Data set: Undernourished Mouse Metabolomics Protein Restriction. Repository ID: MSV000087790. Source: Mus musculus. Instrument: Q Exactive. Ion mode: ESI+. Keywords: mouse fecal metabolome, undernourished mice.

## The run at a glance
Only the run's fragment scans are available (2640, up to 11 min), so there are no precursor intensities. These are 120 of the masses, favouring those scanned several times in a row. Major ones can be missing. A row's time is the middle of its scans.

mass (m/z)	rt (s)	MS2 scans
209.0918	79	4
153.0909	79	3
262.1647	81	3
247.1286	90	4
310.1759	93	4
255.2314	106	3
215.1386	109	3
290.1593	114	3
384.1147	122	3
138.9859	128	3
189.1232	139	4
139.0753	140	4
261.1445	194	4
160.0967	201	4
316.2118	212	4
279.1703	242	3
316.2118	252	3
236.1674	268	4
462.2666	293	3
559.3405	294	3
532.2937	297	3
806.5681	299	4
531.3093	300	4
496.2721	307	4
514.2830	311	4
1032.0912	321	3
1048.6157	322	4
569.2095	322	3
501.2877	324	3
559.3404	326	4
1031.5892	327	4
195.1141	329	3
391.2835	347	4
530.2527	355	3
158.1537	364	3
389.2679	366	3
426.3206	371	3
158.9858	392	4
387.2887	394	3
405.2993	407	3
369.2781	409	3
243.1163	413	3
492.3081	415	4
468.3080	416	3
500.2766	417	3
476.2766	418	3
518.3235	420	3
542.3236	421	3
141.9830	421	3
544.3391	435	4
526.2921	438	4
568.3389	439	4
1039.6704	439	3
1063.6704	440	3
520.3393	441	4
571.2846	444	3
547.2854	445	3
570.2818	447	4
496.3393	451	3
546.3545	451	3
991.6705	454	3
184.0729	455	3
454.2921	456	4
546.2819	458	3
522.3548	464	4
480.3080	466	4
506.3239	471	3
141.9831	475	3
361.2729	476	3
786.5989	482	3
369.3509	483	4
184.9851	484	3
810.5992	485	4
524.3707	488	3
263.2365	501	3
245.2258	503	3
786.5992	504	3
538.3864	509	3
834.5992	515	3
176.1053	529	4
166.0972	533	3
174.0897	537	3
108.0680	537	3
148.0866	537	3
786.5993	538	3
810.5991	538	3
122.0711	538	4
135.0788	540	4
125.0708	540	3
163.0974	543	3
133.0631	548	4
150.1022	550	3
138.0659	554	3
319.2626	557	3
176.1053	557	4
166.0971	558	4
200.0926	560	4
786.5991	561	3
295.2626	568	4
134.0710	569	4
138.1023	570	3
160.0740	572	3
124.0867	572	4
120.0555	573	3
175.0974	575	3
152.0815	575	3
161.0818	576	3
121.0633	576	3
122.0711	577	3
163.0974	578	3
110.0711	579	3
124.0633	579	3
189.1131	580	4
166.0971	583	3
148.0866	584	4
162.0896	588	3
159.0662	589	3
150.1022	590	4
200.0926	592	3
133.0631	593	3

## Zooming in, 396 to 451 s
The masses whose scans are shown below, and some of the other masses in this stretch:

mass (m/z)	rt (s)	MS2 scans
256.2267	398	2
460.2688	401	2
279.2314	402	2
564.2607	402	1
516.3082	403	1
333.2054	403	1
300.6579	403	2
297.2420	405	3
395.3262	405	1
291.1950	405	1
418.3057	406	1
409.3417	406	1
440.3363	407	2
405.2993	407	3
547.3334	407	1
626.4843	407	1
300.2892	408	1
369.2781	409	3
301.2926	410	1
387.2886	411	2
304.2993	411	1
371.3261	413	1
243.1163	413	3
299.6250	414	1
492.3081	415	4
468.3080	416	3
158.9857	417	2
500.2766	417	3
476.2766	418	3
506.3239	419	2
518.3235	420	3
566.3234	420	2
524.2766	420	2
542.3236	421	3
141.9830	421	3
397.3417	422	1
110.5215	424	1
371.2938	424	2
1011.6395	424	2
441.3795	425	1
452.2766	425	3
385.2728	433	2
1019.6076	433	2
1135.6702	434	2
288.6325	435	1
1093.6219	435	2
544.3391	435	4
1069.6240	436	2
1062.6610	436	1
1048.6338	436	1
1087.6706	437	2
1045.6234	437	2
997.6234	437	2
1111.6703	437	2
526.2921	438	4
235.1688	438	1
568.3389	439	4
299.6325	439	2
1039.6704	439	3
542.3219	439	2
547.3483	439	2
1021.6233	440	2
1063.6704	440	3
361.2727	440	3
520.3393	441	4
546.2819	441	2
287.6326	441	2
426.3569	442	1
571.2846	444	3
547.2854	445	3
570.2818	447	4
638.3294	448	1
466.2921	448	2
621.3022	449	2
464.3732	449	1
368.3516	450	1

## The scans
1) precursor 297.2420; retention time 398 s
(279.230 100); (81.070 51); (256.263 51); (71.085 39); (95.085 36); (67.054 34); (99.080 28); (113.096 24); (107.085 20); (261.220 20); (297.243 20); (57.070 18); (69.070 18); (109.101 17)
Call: The ion is C18H33O3+. Confidence 1.00.
Peak assignments:
57.070: C4H9+
67.054: C5H7+
69.070: C5H9+
71.085: C5H11+
81.070: C6H9+
95.085: C7H11+
99.080: C6H11O+
107.085: C8H11+
109.101: C8H13+
113.096: C7H13O+
261.220: C18H29O+
279.230: C18H31O2+
297.243: C18H33O3+ precursor

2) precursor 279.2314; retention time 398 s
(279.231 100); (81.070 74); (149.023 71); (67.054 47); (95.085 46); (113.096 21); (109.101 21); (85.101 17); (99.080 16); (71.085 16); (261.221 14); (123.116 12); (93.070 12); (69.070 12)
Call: The ion is C18H31O2+. Confidence 1.00.
Peak assignments:
67.054: C5H7+
69.070: C5H9+
71.085: C5H11+
81.070: C6H9+
85.101: C6H13+
93.070: C7H9+
95.085: C7H11+
99.080: C6H11O+
109.101: C8H13+
113.096: C7H13O+
123.116: C9H15+
261.221: C18H29O+
279.231: C18H31O2+ precursor

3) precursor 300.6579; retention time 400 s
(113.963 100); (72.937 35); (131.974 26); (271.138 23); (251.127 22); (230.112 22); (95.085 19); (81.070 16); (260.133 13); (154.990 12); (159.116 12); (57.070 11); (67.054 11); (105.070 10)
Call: Small ions: 95.085 C7H11+, 81.070 C6H9+, 67.054 C5H7+, 57.070 C4H9+.

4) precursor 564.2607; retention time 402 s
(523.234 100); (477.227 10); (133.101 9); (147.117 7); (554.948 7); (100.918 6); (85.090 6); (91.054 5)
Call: Small ions: 147.117 C11H15+, 133.101 C10H13+, 91.054 C7H7+. Formula candidates: C29H42NO8S+, score 0.14.

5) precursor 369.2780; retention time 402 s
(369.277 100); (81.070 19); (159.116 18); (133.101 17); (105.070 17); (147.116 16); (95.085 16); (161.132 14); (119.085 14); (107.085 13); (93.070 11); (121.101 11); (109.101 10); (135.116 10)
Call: The ion is C25H37O2+. Confidence 1.00. Class: Steroids and steroid derivatives.
Peak assignments:
81.070: C6H9+
93.070: C7H9+
95.085: C7H11+
105.070: C8H9+
107.085: C8H11+
109.101: C8H13+
119.085: C9H11+
121.101: C9H13+
133.101: C10H13+
135.116: C10H15+
147.116: C11H15+
159.116: C12H15+
161.132: C12H17+
369.277: C25H37O2+ precursor

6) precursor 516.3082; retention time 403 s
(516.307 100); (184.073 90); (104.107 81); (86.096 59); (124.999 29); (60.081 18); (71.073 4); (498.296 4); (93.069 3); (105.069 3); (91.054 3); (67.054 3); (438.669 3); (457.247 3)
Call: Fragments are those of a lysophosphatidylcholine. Mass fits LPC 18:4, C26H46NO7P, as [M+H]+. Double-bond position and branching are not determined.
Peak assignments:
60.081: C3H10N+
86.096: C5H12N+
104.107: C5H14NO+
124.999: C2H6O4P+
184.073: C5H15NO4P+
498.296: C26H45NO6P+
516.307: C26H47NO7P+ precursor

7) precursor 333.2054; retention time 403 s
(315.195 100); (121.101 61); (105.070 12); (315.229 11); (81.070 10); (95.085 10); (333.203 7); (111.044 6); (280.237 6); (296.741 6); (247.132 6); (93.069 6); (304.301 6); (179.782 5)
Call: Best ion formula, uncertain: C18H30NaO4+.

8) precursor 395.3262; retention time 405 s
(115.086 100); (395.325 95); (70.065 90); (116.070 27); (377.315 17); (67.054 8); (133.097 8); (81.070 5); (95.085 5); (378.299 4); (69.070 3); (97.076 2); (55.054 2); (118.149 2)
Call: C23H43N2O3+; most likely C23H42N2O3 as [M+H]+. No structure assigned. Confidence 0.98. Class: Carboxylic acids and derivatives.
Peak assignments:
67.054: C5H7+
70.065: C4H8N+
81.070: C6H9+
95.085: C7H11+
115.086: C5H11N2O+
116.070: C5H10NO2+
133.097: C5H13N2O2+
377.315: C23H41N2O2+
378.299: C23H40NO3+
395.325: C23H43N2O3+ precursor

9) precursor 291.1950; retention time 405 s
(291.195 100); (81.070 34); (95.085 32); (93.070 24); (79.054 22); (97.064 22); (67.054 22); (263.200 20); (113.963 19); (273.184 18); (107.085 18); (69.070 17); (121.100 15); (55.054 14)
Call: Level 3: related to FA 18:4, with +O -H2 (+13.9793 Da). That gives C18H26O3 ([M+H]+). Suggests CH2 oxidized to a carbonyl. The scaffold is a hypothesis.
Peak assignments:
55.054: C4H7+
67.054: C5H7+
69.070: C5H9+
79.054: C6H7+
81.070: C6H9+
93.070: C7H9+
95.085: C7H11+
97.064: C6H9O+
107.085: C8H11+
121.100: C9H13+
291.195: C18H27O3+ precursor

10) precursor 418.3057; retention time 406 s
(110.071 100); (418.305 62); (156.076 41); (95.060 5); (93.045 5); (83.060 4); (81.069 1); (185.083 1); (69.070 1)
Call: C24H40N3O3+; most likely C24H39N3O3 as [M+H]+. No structure assigned. Confidence 0.99. Class: Carboxylic acids and derivatives.
Peak assignments:
83.060: C4H7N2+
93.045: C5H5N2+
95.060: C5H7N2+
110.071: C5H8N3+
156.076: C6H10N3O2+
418.305: C24H40N3O3+ precursor

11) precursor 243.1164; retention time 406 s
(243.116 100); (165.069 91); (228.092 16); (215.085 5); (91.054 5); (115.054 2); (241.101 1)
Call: The ion is C19H15+. Confidence 1.00.
Peak assignments:
91.054: C7H7+
165.069: C13H9+
215.085: C17H11+
228.092: C18H12+•
243.116: C19H15+ precursor

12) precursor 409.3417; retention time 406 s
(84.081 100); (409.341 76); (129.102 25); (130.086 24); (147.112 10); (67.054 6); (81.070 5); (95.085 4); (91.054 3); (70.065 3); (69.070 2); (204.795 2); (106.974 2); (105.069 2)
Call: C24H45N2O3+; most likely C24H44N2O3 as [M+H]+. No structure assigned. Confidence 0.98.
Peak assignments:
67.054: C5H7+
81.070: C6H9+
84.081: C5H10N+
129.102: C6H13N2O+
130.086: C6H12NO2+
147.112: C6H15N2O2+
409.341: C24H45N2O3+ precursor

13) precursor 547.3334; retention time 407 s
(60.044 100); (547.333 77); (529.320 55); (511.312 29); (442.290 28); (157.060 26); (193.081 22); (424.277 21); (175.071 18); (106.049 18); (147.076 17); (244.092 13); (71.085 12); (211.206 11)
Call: C25H47N4O9+; most likely C25H46N4O9 as [M+H]+. No structure assigned. Confidence 0.95.
Possible structures for C25H46N4O9 [M+H]+ (probability):
16% CCCCCCCCCCCCCC(=O)NCC(=O)NC(CO)C(=O)NC(CO)C(=O)NC(CO)C(=O)O (in silico)
84% none of these
Peak assignments:
60.044: C2H6NO+
71.085: C5H11+
106.049: C3H8NO3+
147.076: C5H11N2O3+
157.060: C6H9N2O3+
175.071: C6H11N2O4+
193.081: C6H13N2O5+
211.206: C14H27O+
244.092: C9H14N3O5+
442.290: C22H40N3O6+
511.312: C25H43N4O7+
529.320: C25H45N4O8+
547.333: C25H47N4O9+ precursor

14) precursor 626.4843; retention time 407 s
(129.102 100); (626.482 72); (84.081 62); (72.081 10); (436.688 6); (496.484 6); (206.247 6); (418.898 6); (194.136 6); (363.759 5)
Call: Small ions: 129.102 C6H13N2O+, 84.081 C5H10N+, 72.081 C4H10N+. Commonly read as 84.081 (lysine or pipecolate immonium), though other structures fit.

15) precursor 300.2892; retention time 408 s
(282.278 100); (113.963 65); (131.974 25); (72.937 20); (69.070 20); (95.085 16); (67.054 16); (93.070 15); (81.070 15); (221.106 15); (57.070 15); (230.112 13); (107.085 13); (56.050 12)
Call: The ion is C18H38NO2+. Confidence 1.00.
Peak assignments:
56.050: C3H6N+
57.070: C4H9+
67.054: C5H7+
69.070: C5H9+
81.070: C6H9+
93.070: C7H9+
95.085: C7H11+
107.085: C8H11+
282.278: C18H36NO+

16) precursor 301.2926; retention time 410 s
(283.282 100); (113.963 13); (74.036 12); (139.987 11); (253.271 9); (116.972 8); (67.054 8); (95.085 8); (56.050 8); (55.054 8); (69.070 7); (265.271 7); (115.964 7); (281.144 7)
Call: The ion is C18H38NO2+. The selected precursor is its M+1 isotope peak.

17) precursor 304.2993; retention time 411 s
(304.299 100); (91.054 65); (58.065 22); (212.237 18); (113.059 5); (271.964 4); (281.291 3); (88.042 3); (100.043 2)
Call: Benzododecinium, CCCCCCCCCCCC[N+](C)(C)Cc1ccccc1 or a close isomer (C21H38N, [M]+). Confidence 0.96.
Peak assignments:
58.065: C3H8N+
91.054: C7H7+
212.237: C14H30N+
304.299: C21H38N+ precursor

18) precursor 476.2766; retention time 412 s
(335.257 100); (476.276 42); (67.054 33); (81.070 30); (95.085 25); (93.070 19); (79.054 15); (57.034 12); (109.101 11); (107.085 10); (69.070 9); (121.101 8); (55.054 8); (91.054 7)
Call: Fragments are those of a lysophosphatidylethanolamine. Mass fits LPE 18:3, C23H42NO7P, as [M+H]+.
Peak assignments:
55.054: C4H7+
57.034: C3H5O+
67.054: C5H7+
69.070: C5H9+
79.054: C6H7+
81.070: C6H9+
91.054: C7H7+
93.070: C7H9+
95.085: C7H11+
107.085: C8H11+
109.101: C8H13+
121.101: C9H13+
335.257: C21H35O3+
476.276: C23H43NO7P+ precursor

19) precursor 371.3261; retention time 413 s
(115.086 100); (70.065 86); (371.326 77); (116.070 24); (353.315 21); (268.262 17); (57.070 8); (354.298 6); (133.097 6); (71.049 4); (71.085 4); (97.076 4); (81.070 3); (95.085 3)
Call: C21H42N2O3, [M+H]+: Ornithine-C16:0 or an isomer (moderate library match). CCCCCCCCCCCCCCCC(=O)NC(CCCN)C(=O)O Chain, branch and double-bond positions are not determined.
Peak assignments:
57.070: C4H9+
70.065: C4H8N+
71.049: C4H7O+
71.085: C5H11+
81.070: C6H9+
95.085: C7H11+
97.076: C5H9N2+
115.086: C5H11N2O+
116.070: C5H10NO2+
133.097: C5H13N2O2+
371.326: C21H43N2O3+ precursor

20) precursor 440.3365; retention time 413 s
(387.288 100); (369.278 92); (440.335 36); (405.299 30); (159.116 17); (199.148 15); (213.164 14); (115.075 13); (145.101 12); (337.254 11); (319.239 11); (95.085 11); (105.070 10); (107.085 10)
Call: Cholic Acid, Methyl Ester, COC(=O)CCC(C)C1CCC2C3C(O)CC4CC(O)CCC4(C)C3CC(O)C12C or a close isomer (C25H42O5, [M+NH4]+). Confidence 0.92.
Possible structures for C25H42O5 [M+NH4]+ (probability):
28% Cholic Acid, Methyl Ester, COC(=O)CCC(C)C1CCC2C3C(O)CC4CC(O)CCC4(C)C3CC(O)C12C
6% CC(CC(C)C1CCC2C3C(O)CC4CC(O)CCC4(C)C3CC(O)C12C)C(=O)O
3% COC(=O)CCC(C)C1CC(O)C2C3C(O)CC4CC(O)CCC4(C)C3CCC12C
63% none of these
Peak assignments:
95.085: C7H11+
105.070: C8H9+
107.085: C8H11+
115.075: C6H11O2+
145.101: C11H13+
159.116: C12H15+
199.148: C15H19+
213.164: C16H21+
369.278: C25H37O2+
387.288: C25H39O3+
405.299: C25H41O4+
440.335: C25H46NO5+ precursor

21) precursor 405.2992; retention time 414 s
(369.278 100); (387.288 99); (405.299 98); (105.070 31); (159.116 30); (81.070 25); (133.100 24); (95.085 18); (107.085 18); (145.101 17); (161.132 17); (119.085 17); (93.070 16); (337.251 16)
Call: Elutes with scan 20, and the two masses fit one molecule, C25H42O5, as [M+NH4]+ there and [M+H-H2O]+ here. So this ion is probably C25H41O4+.
Peak assignments:
81.070: C6H9+
93.070: C7H9+
95.085: C7H11+
105.070: C8H9+
107.085: C8H11+
119.085: C9H11+
133.100: C10H13+
145.101: C11H13+
159.116: C12H15+
161.132: C12H17+
337.251: C24H33O+
369.278: C25H37O2+
387.288: C25H39O3+
405.299: C25H41O4+ precursor

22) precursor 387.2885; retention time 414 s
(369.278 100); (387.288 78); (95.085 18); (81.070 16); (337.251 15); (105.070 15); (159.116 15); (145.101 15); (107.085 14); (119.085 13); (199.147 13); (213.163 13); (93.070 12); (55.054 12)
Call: Appears at about the same time as scan 20, and the two masses fit one molecule, C25H42O5, as [M+NH4]+ there and [M+H-2H2O]+ here. The ion is then C25H39O3+.
Peak assignments:
55.054: C4H7+
81.070: C6H9+
93.070: C7H9+
95.085: C7H11+
105.070: C8H9+
107.085: C8H11+
119.085: C9H11+
145.101: C11H13+
159.116: C12H15+
199.147: C15H19+
213.163: C16H21+
337.251: C24H33O+
369.278: C25H37O2+
387.288: C25H39O3+ precursor

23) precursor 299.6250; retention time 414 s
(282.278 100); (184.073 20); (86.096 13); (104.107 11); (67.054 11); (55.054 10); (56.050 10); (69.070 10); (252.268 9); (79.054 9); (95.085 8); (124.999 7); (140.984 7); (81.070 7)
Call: Small ions: 95.085 C7H11+, 86.096 C5H12N+, 81.070 C6H9+, 79.054 C6H7+, 69.070 C5H9+, 67.054 C5H7+, 56.050 C3H6N+, 55.054 C4H7+.

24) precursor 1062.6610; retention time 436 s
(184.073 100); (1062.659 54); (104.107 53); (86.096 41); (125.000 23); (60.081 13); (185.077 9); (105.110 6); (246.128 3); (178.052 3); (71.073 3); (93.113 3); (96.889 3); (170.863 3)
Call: Small ions: 104.107 C5H14NO+, 86.096 C5H12N+, 60.081 C3H10N+. Commonly read as 104.107 (choline), though other structures fit.

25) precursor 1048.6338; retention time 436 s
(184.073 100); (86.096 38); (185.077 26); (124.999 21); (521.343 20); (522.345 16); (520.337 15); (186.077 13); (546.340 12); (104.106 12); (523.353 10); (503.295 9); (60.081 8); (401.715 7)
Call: Small ions: 104.106 C5H14NO+, 86.096 C5H12N+, 60.081 C3H10N+.

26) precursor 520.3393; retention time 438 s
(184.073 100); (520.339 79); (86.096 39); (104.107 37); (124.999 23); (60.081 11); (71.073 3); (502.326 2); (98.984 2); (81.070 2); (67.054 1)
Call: Fragments are those of a lysophosphatidylcholine. Mass fits LPC 18:2, C26H50NO7P, as [M+H]+. Double-bond position and branching are not determined.
Peak assignments:
60.081: C3H10N+
86.096: C5H12N+
104.107: C5H14NO+
124.999: C2H6O4P+
184.073: C5H15NO4P+
520.339: C26H51NO7P+ precursor

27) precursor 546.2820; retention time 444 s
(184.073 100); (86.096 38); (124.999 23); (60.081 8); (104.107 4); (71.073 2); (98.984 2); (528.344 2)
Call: Formula candidates: C26H45NO9P+, score 0.67; C31H41NNaO6+, score 0.10. If right, neutral C26H44NO9P, [M+H]+. Under C26H45NO9P+: peaks explained: 184.073 C5H15NO4P+, 124.999 C2H6O4P+, 86.096 C5H12N+, 60.081 C3H10N+.

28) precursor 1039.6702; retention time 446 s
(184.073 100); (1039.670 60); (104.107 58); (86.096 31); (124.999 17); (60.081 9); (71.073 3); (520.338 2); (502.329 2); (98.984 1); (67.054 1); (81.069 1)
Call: Appears at about the same time as scan 26, and together they fit one molecule, C26H50NO7P, as [M+H]+ there and [2M+H]+ here. The ion is then C52H101N2O14P2+.
Peak assignments:
60.081: C3H10N+
86.096: C5H12N+
104.107: C5H14NO+
124.999: C2H6O4P+
184.073: C5H15NO4P+
1039.670: C52H101N2O14P2+ precursor

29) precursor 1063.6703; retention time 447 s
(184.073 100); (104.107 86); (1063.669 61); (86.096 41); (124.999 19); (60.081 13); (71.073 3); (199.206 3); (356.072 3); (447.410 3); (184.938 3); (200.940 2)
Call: Small ions: 104.107 C5H14NO+, 86.096 C5H12N+, 60.081 C3H10N+. Commonly read as 104.107 (choline), though other structures fit.

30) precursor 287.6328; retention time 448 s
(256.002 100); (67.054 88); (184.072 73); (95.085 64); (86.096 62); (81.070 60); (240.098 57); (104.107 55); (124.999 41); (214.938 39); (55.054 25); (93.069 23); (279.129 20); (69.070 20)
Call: Small ions: 86.096 C5H12N+, 81.070 C6H9+, 69.070 C5H9+, 67.054 C5H7+, 55.054 C4H7+.

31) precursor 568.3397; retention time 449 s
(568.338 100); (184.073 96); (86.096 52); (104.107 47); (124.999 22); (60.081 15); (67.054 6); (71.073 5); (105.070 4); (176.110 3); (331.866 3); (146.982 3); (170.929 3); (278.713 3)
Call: Tentatively the lipid LPC 22:6 (C30H50NO7P, [M+H]+). Confidence 0.54.
Peak assignments:
60.081: C3H10N+
67.054: C5H7+
86.096: C5H12N+
104.107: C5H14NO+
124.999: C2H6O4P+
184.073: C5H15NO4P+
568.338: C30H51NO7P+ precursor

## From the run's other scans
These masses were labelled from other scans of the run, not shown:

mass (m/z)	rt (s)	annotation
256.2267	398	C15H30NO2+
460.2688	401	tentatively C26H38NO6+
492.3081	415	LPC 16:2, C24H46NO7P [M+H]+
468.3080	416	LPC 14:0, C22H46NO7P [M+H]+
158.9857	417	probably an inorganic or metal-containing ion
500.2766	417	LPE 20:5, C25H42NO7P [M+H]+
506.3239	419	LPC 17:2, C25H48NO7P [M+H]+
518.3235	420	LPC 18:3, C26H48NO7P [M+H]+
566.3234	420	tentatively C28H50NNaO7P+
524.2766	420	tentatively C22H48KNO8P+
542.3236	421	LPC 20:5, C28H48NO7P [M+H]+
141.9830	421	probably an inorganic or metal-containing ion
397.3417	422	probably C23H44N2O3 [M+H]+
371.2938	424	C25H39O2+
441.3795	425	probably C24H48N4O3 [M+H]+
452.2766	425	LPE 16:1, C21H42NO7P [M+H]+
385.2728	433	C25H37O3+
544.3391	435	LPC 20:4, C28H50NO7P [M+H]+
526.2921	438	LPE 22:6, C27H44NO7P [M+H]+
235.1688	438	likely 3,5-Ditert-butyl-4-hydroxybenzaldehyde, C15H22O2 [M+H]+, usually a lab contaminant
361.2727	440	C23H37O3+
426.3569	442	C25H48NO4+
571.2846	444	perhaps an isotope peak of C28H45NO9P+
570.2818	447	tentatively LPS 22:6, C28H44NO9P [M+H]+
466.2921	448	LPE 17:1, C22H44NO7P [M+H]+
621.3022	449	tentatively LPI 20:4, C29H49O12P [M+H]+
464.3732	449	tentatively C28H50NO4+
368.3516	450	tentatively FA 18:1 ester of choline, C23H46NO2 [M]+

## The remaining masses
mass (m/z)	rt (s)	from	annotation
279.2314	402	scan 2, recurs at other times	C18H31O2+ (perhaps background, or a peak's tail)
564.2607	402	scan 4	unlabelled
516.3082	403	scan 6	LPC 18:4, C26H46NO7P [M+H]+
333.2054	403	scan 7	tentatively C18H30NaO4+
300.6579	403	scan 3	unlabelled
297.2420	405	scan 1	C18H33O3+
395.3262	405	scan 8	probably C23H42N2O3 [M+H]+
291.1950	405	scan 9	probably C18H26O3 [M+H]+
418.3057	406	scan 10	probably C24H39N3O3 [M+H]+
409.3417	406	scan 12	probably C24H44N2O3 [M+H]+
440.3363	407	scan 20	Cholic Acid, Methyl Ester or an isomer, C25H42O5 [M+NH4]+
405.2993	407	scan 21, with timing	probably [M+H-H2O]+ of the molecule that gives 440.3363 (Cholic Acid, Methyl Ester or an isomer)
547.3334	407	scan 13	probably C25H46N4O9 [M+H]+
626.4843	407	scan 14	unlabelled
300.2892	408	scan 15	C18H38NO2+
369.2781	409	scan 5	C25H37O2+
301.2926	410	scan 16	perhaps an isotope peak of C18H38NO2+
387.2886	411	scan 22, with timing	probably [M+H-2H2O]+ of the molecule that gives 440.3363 (Cholic Acid, Methyl Ester or an isomer)
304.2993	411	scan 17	Benzododecinium or an isomer, C21H38N [M]+, usually a lab contaminant
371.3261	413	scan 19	tentatively Ornithine-C16:0 or an isomer, C21H42N2O3 [M+H]+
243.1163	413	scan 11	C19H15+
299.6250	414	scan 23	unlabelled
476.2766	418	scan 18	LPE 18:3, C23H42NO7P [M+H]+
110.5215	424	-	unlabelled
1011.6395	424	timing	probably [2M+H]+ of the molecule that gives 506.3239 (LPC 17:2)
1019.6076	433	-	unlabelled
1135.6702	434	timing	probably [2M+H]+ of the molecule that gives 568.3389 (tentatively LPC 22:6)
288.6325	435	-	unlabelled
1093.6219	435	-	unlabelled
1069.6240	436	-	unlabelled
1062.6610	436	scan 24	unlabelled
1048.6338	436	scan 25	unlabelled
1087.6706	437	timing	probably [2M+H]+ of the molecule that gives 544.3391 (LPC 20:4)
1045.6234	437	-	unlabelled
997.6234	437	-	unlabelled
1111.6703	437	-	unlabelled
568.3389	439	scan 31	tentatively LPC 22:6, C30H50NO7P [M+H]+
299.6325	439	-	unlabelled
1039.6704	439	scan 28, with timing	probably [2M+H]+ of the molecule that gives 520.3393 (LPC 18:2)
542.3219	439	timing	probably [M+Na]+ of the molecule that gives 520.3393 (LPC 18:2)
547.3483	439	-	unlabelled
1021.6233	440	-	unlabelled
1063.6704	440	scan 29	unlabelled
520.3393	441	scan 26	LPC 18:2, C26H50NO7P [M+H]+
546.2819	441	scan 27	unlabelled
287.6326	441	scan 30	unlabelled
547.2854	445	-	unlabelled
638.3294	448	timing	probably [M+NH4]+ of the molecule that gives 621.3022 (tentatively LPI 20:4)

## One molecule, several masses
- At 407 s, 3 masses probably come from one molecule, Cholic Acid, Methyl Ester or an isomer (C25H42O5): 440.3363 [M+NH4]+, 405.2993 [M+H-H2O]+ and 387.2886 [M+H-2H2O]+.
- At 419 s, 2 masses probably come from one molecule, LPC 17:2 (C25H48NO7P): 506.3239 [M+H]+ and 1011.6395 [2M+H]+.
- At 435 s, 2 masses probably come from one molecule, LPC 20:4 (C28H50NO7P): 544.3391 [M+H]+ and 1087.6706 [2M+H]+.
- At 439 s, 2 masses probably come from one molecule, tentatively LPC 22:6 (C30H50NO7P): 568.3389 [M+H]+ and 1135.6702 [2M+H]+.
- At 441 s, 3 masses probably come from one molecule, LPC 18:2 (C26H50NO7P): 520.3393 [M+H]+, 542.3219 [M+Na]+ and 1039.6704 [2M+H]+.
- At 449 s, 2 masses probably come from one molecule, tentatively LPI 20:4 (C29H49O12P): 621.3022 [M+H]+ and 638.3294 [M+NH4]+.